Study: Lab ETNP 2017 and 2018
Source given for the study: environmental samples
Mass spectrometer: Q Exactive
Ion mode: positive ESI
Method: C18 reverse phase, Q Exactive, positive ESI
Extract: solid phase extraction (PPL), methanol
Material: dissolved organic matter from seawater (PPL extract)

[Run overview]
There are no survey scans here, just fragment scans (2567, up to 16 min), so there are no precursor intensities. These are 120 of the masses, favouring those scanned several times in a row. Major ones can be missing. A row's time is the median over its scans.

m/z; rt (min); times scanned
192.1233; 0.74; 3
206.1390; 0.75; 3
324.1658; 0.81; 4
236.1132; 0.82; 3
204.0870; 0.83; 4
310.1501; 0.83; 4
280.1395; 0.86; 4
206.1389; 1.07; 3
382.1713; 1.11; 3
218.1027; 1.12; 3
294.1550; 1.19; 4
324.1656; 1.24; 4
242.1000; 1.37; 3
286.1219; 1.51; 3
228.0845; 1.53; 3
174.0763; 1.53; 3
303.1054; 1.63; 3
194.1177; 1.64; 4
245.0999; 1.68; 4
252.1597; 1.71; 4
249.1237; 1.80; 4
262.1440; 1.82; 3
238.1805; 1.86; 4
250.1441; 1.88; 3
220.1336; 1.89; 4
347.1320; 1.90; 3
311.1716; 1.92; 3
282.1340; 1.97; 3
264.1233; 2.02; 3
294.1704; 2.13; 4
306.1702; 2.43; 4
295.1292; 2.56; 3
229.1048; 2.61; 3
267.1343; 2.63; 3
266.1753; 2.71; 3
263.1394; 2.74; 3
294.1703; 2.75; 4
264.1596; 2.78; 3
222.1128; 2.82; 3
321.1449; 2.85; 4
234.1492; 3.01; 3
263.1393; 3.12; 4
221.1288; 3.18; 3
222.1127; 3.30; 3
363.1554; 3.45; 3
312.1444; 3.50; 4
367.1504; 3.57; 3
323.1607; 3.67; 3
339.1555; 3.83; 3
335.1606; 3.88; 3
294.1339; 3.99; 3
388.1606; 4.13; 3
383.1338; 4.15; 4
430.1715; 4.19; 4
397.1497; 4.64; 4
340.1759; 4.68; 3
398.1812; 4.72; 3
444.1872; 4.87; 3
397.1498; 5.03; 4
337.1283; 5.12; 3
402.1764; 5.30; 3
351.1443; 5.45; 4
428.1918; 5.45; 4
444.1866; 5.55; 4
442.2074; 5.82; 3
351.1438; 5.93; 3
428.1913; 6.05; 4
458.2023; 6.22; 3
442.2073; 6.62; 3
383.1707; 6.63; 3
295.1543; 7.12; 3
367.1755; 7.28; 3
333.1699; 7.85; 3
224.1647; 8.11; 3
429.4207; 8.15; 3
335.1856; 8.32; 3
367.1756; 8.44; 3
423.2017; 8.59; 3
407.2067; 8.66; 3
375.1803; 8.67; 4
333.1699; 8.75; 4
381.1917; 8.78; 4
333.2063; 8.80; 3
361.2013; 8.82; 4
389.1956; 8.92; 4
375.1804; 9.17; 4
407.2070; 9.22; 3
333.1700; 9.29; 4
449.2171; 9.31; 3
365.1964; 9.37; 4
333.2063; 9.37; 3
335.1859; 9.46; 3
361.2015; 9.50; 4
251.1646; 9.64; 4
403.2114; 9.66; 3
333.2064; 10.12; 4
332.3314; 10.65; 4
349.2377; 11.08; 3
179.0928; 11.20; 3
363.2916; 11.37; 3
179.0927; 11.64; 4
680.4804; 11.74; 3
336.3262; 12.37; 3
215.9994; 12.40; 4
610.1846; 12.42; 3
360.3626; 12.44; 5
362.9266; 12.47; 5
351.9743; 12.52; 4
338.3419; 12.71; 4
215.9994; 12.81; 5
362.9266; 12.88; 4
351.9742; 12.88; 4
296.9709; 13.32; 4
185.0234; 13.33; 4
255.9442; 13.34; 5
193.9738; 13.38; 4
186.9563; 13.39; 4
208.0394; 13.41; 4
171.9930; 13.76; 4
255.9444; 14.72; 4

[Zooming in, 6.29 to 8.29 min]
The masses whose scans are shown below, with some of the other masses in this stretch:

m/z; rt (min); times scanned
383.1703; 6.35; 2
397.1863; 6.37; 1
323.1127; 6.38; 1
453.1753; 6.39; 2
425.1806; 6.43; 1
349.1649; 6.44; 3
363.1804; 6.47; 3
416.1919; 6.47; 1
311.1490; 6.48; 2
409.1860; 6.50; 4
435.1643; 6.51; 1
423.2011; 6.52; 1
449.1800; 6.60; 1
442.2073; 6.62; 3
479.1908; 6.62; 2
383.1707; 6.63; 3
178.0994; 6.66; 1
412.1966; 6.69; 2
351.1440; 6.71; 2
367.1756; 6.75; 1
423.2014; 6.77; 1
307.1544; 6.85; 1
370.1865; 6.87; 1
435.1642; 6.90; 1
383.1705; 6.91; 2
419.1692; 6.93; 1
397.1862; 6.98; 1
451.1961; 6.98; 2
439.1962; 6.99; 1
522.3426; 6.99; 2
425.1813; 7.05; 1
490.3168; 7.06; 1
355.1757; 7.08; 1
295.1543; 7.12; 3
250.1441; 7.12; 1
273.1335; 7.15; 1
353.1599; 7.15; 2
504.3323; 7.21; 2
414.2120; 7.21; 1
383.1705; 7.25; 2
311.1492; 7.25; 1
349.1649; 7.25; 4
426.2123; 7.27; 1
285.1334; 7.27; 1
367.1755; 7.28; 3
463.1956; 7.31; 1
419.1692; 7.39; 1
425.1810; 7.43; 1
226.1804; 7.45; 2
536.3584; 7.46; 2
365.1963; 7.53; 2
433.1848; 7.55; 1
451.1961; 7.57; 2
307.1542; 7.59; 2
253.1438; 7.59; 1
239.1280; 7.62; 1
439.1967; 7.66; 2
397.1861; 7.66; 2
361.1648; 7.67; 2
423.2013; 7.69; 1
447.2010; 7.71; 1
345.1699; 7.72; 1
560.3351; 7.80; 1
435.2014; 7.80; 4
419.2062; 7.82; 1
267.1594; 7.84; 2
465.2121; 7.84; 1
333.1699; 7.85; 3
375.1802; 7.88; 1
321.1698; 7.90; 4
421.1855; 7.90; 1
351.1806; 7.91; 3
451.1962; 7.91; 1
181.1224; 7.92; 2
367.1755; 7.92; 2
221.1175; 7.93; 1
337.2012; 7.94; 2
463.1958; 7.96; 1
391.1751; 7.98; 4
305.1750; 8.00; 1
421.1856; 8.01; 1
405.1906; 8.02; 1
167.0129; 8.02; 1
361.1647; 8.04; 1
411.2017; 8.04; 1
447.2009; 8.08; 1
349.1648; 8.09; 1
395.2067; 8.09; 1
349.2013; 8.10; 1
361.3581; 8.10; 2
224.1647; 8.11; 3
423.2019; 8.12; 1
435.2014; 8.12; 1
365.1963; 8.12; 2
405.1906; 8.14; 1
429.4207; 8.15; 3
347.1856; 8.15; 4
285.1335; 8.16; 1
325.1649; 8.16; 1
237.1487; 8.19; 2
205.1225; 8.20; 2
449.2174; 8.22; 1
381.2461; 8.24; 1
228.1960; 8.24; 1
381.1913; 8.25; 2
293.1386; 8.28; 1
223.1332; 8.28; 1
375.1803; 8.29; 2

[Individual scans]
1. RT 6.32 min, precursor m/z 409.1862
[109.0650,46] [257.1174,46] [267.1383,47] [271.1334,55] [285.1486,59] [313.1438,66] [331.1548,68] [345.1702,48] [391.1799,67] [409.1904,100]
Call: Fragments: 345.1702 C20H25O5+, 331.1548 C19H23O5+, 313.1438 C19H21O4+, 285.1486 C18H21O3+, 271.1334 C17H19O3+, 267.1383 C18H19O2+. C21H29O8+; most likely C21H28O8 as [M+H]+. No structure assigned. Confidence 0.93.

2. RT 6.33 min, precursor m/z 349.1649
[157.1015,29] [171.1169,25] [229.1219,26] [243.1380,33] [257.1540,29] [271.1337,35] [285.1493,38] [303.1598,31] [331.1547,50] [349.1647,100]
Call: Assigned product ions: 331.1547 C19H23O5+, 285.1493 C18H21O3+, 271.1337 C17H19O3+. Ion formula C19H25O6+; adduct and structure open. Confidence 1.00.

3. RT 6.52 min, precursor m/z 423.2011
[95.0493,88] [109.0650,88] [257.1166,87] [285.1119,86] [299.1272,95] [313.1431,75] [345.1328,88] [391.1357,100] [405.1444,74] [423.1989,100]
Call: Reads as calcium adduct ion (CaC16H35N2O8+). Confidence 0.58.

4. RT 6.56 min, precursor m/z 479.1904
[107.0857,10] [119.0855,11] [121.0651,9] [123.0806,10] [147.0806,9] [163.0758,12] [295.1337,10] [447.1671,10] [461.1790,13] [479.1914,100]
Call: Neutral losses: H2O to 461.1790. Tentative composition C24H31O10+. This scan alone may not settle the call. Confidence 0.74.

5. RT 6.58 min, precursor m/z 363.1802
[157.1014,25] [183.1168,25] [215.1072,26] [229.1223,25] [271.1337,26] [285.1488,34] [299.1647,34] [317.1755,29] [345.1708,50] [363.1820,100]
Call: Neutral losses: H2O to 345.1708, CH2O2 to 317.1755, CH2O2 + H2O to 299.1647, C6H12O6 to 183.1168. C20H27O6+; most likely C20H26O6 as [M+H]+. No structure assigned. This scan alone may not settle the call. Confidence 0.85.

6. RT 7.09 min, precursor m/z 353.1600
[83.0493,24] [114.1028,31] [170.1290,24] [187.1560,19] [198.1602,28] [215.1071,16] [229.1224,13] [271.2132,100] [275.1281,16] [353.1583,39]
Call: Fragments: 275.1281 C16H19O4+, 229.1224 C15H17O2+, 215.1071 C14H15O2+, 83.0493 C5H7O+. C18H25O7+; most likely C18H24O7 as [M+H]+. No structure assigned.

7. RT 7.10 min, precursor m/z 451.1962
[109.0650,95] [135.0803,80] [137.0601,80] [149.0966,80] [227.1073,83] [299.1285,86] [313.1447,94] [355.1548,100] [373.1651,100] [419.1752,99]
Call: Assigned ions: 373.1651 C21H25O6+, 355.1548 C21H23O5+, 313.1447 C19H21O4+, 299.1285 C18H19O4+, 227.1073 C15H15O2+, 109.0650 C7H9O+. Tentative composition C23H31O9+. Confidence 0.58.

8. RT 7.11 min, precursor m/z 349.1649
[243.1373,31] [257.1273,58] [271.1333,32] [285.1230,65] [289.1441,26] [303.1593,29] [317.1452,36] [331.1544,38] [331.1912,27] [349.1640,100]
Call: Neutral losses: H2O to 331.1544, CH2O2 to 303.1593, C2H4O2 to 289.1441. Assigned product ions: 331.1544 C19H23O5+, 303.1593 C18H23O4+, 271.1333 C17H19O3+. C19H25O6+; most likely C19H24O6 as [M+H]+. No structure assigned. Confidence 0.78.

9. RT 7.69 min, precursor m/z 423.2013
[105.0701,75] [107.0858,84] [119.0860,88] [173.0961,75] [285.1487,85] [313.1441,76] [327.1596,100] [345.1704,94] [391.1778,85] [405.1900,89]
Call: Assigned product ions: 405.1900 C22H29O7+, 345.1704 C20H25O5+, 327.1596 C20H23O4+. C22H31O8+; most likely C22H30O8 as [M+H]+. No structure assigned. Confidence 0.91.

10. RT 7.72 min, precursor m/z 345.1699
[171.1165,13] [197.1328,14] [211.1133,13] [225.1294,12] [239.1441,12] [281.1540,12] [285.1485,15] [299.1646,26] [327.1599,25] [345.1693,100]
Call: Peaks explained: 327.1599 C20H23O4+, 299.1646 C19H23O3+, 285.1485 C18H21O3+. Ion formula C20H25O5+; adduct and structure open. Confidence 1.00.

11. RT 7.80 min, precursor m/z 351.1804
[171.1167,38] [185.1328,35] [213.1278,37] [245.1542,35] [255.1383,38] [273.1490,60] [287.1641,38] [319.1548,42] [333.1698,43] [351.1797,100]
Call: Peaks explained: 333.1698 C19H25O5+, 273.1490 C17H21O3+. C19H27O6+; most likely C19H26O6 as [M+H]+. No structure assigned. Confidence 0.87.

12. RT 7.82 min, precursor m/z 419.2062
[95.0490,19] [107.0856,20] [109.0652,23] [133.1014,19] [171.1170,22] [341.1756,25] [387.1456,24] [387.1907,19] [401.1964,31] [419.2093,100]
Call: Fragment formulas: 401.1964 C23H29O6+, 341.1756 C21H25O4+. Ion formula C23H31O7+; adduct and structure open. Confidence 0.98.

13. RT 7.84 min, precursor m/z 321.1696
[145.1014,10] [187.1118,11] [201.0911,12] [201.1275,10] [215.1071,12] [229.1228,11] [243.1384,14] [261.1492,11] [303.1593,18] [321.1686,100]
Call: Fragments: 303.1593 C18H23O4+, 243.1384 C16H19O2+, 215.1071 C14H15O2+, 201.0911 C13H13O2+. C18H25O5+; most likely C18H24O5 as [M+H]+. No structure assigned. Confidence 0.86.

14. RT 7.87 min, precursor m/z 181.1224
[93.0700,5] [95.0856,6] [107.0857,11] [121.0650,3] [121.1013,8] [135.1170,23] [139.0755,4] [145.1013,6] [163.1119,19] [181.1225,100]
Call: Assigned product ions: 163.1119 C11H15O+, 135.1170 C10H15+, 121.1013 C9H13+, 107.0857 C8H11+. C11H16O2, seen as [M+H]+. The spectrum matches Dihydroactinidiolide, CC1(C)CCCC2(C)OC(=O)C=C12 (MSI level 2). Class: Benzofurans.

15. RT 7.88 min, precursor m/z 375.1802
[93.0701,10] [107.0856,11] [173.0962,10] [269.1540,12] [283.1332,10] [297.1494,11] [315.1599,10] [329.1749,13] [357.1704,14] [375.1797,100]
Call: Ion formula C21H27O6+; adduct and structure open. Confidence 1.00.

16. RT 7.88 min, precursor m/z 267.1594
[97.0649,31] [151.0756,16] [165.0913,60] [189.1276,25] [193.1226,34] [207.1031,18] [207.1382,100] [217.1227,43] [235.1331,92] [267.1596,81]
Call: Assigned ions: 235.1331 C14H19O3+, 207.1382 C13H19O2+. Ion formula C15H23O4+; adduct and structure open. Confidence 1.00.

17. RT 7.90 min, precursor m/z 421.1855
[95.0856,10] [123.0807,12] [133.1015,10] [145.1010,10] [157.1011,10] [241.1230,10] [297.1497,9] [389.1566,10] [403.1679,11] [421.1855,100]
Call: Neutral losses: C6H12O6 to 241.1230. Assigned product ions: 241.1230 C16H17O2+, 157.1011 C12H13+, 123.0807 C8H11O+, 95.0856 C7H11+. Tentative composition C22H29O8+. Confidence 0.79.

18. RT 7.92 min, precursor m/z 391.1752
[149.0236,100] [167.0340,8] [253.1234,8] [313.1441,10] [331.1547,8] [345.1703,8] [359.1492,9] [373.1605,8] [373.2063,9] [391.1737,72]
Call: Assigned ions: 359.1492 C20H23O6+, 313.1441 C19H21O4+, 167.0340 C8H7O4+, 149.0236 C8H5O3+. C21H27O7+; most likely C21H26O7 as [M+H]+. No structure assigned. Confidence 0.77.

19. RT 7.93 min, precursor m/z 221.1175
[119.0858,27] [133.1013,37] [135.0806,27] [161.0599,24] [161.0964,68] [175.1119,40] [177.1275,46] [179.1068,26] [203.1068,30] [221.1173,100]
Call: Assigned ions: 177.1275 C12H17O+, 175.1119 C12H15O+, 161.0964 C11H13O+. C13H17O3+; most likely C13H16O3 as [M+H]+. No structure assigned. Confidence 0.86.
Possible structures for C13H16O3 [M+H]+ (probability):
  CC(=O)C=CC12OC1(C)C=CC(=O)C2(C)C (0.10)
  something else (0.90)

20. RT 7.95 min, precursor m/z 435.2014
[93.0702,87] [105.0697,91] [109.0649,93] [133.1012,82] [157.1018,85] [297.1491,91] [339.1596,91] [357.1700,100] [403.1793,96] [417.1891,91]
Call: Fragment formulas: 357.1700 C21H25O5+, 297.1491 C19H21O3+, 109.0649 C7H9O+. C23H31O8+; most likely C23H30O8 as [M+H]+. No structure assigned. Confidence 0.83.

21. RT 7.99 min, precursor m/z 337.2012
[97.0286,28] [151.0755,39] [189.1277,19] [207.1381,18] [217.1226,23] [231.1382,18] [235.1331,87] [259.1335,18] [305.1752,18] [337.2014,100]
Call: Fragment formulas: 235.1331 C14H19O3+, 151.0755 C9H11O2+, 97.0286 C5H5O2+. Ion formula C19H29O5+; adduct and structure open. Confidence 0.99.

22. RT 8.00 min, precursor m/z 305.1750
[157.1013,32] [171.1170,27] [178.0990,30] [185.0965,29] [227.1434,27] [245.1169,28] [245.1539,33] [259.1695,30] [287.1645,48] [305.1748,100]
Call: Ion formula C18H25O4+; adduct and structure open. Confidence 1.00.

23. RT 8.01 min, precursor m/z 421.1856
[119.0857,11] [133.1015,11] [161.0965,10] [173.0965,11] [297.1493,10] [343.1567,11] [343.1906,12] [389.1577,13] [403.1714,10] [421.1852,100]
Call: Fragments: 343.1906 C21H27O4+, 119.0857 C9H11+. C22H29O8+; most likely C22H28O8 as [M+H]+. No structure assigned. Confidence 0.81.

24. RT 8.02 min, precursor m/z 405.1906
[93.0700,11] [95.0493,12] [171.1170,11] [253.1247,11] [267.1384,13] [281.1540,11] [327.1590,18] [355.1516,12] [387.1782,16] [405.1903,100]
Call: Peaks explained: 327.1590 C20H23O4+, 267.1384 C18H19O2+. C22H29O7+; most likely C22H28O7 as [M+H]+. No structure assigned. Confidence 0.71.

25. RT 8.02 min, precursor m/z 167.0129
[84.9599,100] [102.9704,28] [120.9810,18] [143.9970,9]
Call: Likely inorganic or metal-containing ion. Confidence 0.80.

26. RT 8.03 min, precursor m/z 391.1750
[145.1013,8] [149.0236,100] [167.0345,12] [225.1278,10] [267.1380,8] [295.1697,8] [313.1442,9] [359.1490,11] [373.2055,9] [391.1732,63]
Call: Neutral losses: CH4O to 359.1490. Candidate ion formulas, none certain: C21H27O7+ 0.89. Top candidate: [M+H]+ of C21H26O7. Assuming C21H27O7+: fragment formulas: 359.1490 C20H23O6+, 313.1442 C19H21O4+, 225.1278 C16H17O+, 167.0345 C8H7O4+, 149.0236 C8H5O3+, 145.1013 C11H13+.

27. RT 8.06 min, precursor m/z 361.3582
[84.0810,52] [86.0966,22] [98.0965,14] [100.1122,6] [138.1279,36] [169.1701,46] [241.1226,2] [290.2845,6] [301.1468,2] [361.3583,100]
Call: Candidate ion formulas, none certain: C24H45N2+ 0.67. Assuming C24H45N2+: fragment formulas: 169.1701 C10H21N2+, 138.1279 C9H16N+, 86.0966 C5H12N+, 84.0810 C5H10N+.

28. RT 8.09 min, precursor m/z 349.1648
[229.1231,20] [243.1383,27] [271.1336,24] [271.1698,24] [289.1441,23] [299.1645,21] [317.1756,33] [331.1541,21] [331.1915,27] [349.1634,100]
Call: Neutral losses: H2O to 331.1541, C2H4O2 to 289.1441. Fragments: 331.1541 C19H23O5+, 289.1441 C17H21O4+, 271.1698 C18H23O2+, 271.1336 C17H19O3+, 243.1383 C16H19O2+, 229.1231 C15H17O2+. Ion formula C19H25O6+; adduct and structure open. Confidence 1.00.

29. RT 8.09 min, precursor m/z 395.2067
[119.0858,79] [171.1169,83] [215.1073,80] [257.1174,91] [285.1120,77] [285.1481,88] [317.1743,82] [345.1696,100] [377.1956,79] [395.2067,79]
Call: Fragments: 345.1696 C20H25O5+, 285.1481 C18H21O3+, 171.1169 C13H15+. Ion formula C21H31O7+; adduct and structure open. Confidence 0.91.

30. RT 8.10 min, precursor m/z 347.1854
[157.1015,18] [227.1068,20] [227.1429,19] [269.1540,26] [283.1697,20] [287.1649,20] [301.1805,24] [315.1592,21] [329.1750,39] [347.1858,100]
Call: Ion formula C20H27O5+; adduct and structure open. Confidence 1.00.

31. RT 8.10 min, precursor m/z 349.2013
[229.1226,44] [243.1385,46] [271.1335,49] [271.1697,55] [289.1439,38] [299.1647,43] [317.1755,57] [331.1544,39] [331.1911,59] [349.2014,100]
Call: Assigned product ions: 331.1911 C20H27O4+, 317.1755 C19H25O4+, 271.1697 C18H23O2+, 271.1335 C17H19O3+. Ion formula C20H29O5+; adduct and structure open. Confidence 1.00.

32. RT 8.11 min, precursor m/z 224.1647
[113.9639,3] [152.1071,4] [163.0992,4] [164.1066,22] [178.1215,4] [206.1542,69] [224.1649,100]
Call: Neutral losses: H2O to 206.1542. Assigned product ions: 206.1542 C13H20NO+, 164.1066 C10H14NO+, 152.1071 C9H14NO+. C13H22NO2+; most likely C13H21NO2 as [M+H]+. No structure assigned. Confidence 0.86.

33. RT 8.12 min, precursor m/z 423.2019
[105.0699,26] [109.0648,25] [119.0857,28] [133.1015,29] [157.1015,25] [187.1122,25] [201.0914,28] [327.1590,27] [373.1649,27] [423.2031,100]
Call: Assigned ions: 133.1015 C10H13+, 119.0857 C9H11+. C22H31O8+; most likely C22H30O8 as [M+H]+. No structure assigned. Confidence 0.83.
Possible structures for C22H30O8 [M+H]+ (probability):
  Picrasin F, COC1=CC(C)C2CC3OC(=O)CC4(O)C(C)(O)C5OCOC5C(C2(C)C1=O)C34C (0.06)
  COC1=C(C)C2CC(=O)OC3CC4CC(O)C(OC)(OC)C(=O)C4(C)C(C1=O)C32C (0.04)
  something else (0.90)

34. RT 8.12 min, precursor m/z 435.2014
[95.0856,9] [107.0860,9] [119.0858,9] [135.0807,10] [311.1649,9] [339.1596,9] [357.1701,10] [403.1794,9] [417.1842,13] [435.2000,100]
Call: C23H31O8+; most likely C23H30O8 as [M+H]+. No structure assigned. This scan alone may not settle the call. Confidence 0.77.

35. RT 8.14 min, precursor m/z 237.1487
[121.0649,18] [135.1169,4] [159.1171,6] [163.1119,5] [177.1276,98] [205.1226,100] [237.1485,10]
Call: Assigned product ions: 205.1226 C13H17O2+, 177.1276 C12H17O+, 121.0649 C8H9O+. Ion formula C14H21O3+; adduct and structure open. Confidence 1.00.

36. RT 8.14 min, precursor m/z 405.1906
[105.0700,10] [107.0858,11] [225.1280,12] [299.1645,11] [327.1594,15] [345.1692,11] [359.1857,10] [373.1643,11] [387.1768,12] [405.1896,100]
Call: Neutral losses: CH4O to 373.1643, CH2O2 to 359.1857, C2H4O2 to 345.1692, C6H12O6 to 225.1280. Assigned ions: 373.1643 C21H25O6+, 327.1594 C20H23O4+, 225.1280 C16H17O+, 107.0858 C8H11+. C22H29O7+; most likely C22H28O7 as [M+H]+. No structure assigned. Confidence 0.84.

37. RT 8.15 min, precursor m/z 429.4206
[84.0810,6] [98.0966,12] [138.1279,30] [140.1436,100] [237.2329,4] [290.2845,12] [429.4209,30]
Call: Fragments: 290.2845 C20H36N+, 140.1436 C9H18N+, 138.1279 C9H16N+, 98.0966 C6H12N+. Ion formula C29H53N2+; adduct and structure open. Confidence 0.99.

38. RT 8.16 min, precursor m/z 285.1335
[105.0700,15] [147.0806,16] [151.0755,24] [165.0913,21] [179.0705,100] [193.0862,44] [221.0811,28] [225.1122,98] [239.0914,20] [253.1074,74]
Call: Fragment formulas: 253.1074 C13H17O5+, 225.1122 C12H17O4+, 179.0705 C10H11O3+. C14H21O6+; most likely C14H20O6 as [M+H]+. No structure assigned. Confidence 0.99.

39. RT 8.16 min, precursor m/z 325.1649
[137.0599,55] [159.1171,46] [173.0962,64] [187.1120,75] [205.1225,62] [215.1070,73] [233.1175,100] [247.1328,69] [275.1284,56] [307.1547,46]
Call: Peaks explained: 233.1175 C14H17O3+, 215.1070 C14H15O2+, 187.1120 C13H15O+. C17H25O6+; most likely C17H24O6 as [M+H]+. No structure assigned. Confidence 0.88.

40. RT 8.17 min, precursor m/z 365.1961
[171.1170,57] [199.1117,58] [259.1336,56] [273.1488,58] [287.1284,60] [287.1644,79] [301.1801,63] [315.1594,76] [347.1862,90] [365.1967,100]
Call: Fragment formulas: 347.1862 C20H27O5+, 315.1594 C19H23O4+, 287.1644 C18H23O3+. C20H29O6+; most likely C20H28O6 as [M+H]+. No structure assigned. Confidence 0.89.

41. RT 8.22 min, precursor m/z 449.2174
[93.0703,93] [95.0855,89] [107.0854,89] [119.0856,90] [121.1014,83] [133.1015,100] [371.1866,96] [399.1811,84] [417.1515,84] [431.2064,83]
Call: Fragment formulas: 371.1866 C22H27O5+, 133.1015 C10H13+, 119.0856 C9H11+, 93.0703 C7H9+. C24H33O8+; most likely C24H32O8 as [M+H]+. No structure assigned. Confidence 0.83.

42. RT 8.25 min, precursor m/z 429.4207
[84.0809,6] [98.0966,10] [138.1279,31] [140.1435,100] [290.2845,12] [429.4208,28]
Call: Fragments: 290.2845 C20H36N+, 140.1435 C9H18N+, 138.1279 C9H16N+. [M+H]+ of C29H52N2; a weak lead is CC(C)=CCNCCCCN(CC=C(C)C)CC1C(C)=CCC2C(C)(C)CCCC12C or something close to it. Confidence 0.51.
Possible structures for C29H52N2 [M+H]+ (probability):
  CC(C)=CCNCCCCN(CC=C(C)C)CC1C(C)=CCC2C(C)(C)CCCC12C (0.43)
  something else (0.57)

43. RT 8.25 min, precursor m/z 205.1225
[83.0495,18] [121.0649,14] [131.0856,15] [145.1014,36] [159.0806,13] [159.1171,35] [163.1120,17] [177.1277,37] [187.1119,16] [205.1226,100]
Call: Peaks explained: 177.1277 C12H17O+, 159.1171 C12H15+, 145.1014 C11H13+. Ion formula C13H17O2+; adduct and structure open. Confidence 1.00.

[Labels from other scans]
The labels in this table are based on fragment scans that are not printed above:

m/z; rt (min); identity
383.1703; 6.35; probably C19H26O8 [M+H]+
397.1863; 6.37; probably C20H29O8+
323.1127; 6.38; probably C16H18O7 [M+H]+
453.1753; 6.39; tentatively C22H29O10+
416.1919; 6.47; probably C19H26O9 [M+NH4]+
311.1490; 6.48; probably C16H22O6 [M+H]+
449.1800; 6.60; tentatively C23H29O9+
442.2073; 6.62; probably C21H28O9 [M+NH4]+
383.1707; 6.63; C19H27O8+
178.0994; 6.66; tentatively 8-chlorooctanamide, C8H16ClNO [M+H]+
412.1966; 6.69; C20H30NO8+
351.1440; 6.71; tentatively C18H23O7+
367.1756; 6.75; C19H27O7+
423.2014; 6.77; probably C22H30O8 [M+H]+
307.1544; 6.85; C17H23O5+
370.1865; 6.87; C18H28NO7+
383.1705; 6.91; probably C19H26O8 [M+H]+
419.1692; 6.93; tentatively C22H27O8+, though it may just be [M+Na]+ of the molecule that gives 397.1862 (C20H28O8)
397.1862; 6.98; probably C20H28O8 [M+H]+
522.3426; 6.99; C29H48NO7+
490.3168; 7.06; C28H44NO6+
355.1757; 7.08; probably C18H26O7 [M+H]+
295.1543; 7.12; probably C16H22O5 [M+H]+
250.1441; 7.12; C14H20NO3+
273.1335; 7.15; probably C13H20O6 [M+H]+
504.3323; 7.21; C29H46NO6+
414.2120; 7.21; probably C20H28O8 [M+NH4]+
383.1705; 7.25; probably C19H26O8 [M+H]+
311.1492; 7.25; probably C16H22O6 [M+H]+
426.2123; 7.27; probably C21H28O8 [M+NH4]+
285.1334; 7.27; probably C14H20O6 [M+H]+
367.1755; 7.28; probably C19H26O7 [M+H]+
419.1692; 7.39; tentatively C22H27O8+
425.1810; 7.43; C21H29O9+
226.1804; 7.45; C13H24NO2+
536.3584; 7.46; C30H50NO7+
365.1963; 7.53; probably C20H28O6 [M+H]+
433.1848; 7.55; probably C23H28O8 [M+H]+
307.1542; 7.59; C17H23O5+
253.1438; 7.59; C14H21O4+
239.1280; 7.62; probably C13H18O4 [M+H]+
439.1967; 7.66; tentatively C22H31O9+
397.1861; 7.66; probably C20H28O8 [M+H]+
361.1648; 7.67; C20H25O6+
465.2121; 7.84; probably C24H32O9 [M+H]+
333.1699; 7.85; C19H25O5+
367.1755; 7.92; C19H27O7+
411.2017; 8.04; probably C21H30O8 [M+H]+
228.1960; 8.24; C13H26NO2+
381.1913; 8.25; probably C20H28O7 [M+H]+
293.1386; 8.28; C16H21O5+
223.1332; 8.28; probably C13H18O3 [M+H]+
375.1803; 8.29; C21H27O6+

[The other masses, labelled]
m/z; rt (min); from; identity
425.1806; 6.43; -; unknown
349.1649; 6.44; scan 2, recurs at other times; C19H25O6+ (perhaps background, or a peak's tail)
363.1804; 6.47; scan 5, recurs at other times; probably C20H26O6 [M+H]+ (perhaps background, or a peak's tail)
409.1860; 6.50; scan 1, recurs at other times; probably C21H28O8 [M+H]+ (perhaps background, or a peak's tail)
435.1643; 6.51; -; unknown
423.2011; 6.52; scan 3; probably a calcium adduct ion
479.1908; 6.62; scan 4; tentatively C24H31O10+
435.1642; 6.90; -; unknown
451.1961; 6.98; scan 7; tentatively C23H31O9+
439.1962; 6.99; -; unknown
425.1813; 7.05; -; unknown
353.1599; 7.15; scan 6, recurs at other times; probably C18H24O7 [M+H]+ (perhaps background, or a peak's tail)
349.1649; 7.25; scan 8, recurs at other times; probably C19H24O6 [M+H]+ (perhaps background, or a peak's tail)
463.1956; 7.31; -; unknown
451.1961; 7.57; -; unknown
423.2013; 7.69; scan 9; probably C22H30O8 [M+H]+
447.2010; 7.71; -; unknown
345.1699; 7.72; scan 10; C20H25O5+
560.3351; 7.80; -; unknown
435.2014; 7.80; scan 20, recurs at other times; probably C23H30O8 [M+H]+ (perhaps background, or a peak's tail)
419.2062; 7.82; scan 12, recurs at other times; C23H31O7+ (perhaps background, or a peak's tail)
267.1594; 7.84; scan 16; C15H23O4+
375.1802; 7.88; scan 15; C21H27O6+
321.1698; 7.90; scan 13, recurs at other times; probably C18H24O5 [M+H]+ (perhaps background, or a peak's tail)
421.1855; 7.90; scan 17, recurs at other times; tentatively C22H29O8+ (perhaps background, or a peak's tail)
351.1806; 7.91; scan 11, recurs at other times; probably C19H26O6 [M+H]+ (perhaps background, or a peak's tail)
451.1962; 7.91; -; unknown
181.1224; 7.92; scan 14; putatively Dihydroactinidiolide, C11H16O2 [M+H]+
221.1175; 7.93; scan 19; probably C13H16O3 [M+H]+
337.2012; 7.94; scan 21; C19H29O5+
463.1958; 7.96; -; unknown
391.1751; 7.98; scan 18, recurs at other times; probably C21H26O7 [M+H]+ (perhaps background, or a peak's tail)
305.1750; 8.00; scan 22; C18H25O4+
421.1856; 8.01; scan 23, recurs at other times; probably C22H28O8 [M+H]+ (perhaps background, or a peak's tail)
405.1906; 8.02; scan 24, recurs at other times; probably C22H28O7 [M+H]+ (perhaps background, or a peak's tail)
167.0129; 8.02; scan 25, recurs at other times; probably an inorganic or metal-containing ion (perhaps background, or a peak's tail)
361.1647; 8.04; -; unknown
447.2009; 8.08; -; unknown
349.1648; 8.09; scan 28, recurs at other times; C19H25O6+ (perhaps background, or a peak's tail)
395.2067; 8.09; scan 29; C21H31O7+
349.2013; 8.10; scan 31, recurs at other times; C20H29O5+ (perhaps background, or a peak's tail)
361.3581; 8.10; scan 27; unknown
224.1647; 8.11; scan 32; probably C13H21NO2 [M+H]+
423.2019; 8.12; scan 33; probably C22H30O8 [M+H]+
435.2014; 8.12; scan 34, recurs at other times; probably C23H30O8 [M+H]+ (perhaps background, or a peak's tail)
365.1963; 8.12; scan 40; probably C20H28O6 [M+H]+
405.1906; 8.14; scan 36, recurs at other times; probably C22H28O7 [M+H]+ (perhaps background, or a peak's tail)
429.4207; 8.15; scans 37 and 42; tentatively CC(C)=CCNCCCCN(CC=C(C)C)CC1C(C)=CCC2C(C)(C)CCCC12C or an isomer, C29H52N2 [M+H]+
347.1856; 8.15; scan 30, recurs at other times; C20H27O5+ (perhaps background, or a peak's tail)
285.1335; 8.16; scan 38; probably C14H20O6 [M+H]+
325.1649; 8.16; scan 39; probably C17H24O6 [M+H]+
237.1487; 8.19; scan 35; C14H21O3+
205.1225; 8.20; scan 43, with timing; probably [M+H-H2O]+ of the molecule that gives 223.1332 (C13H18O3)
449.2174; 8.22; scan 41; probably C24H32O8 [M+H]+
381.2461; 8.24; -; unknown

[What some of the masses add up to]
- At 8.28 min, 2 masses probably come from one molecule, C13H18O3: 223.1332 [M+H]+ and 205.1225 [M+H-H2O]+.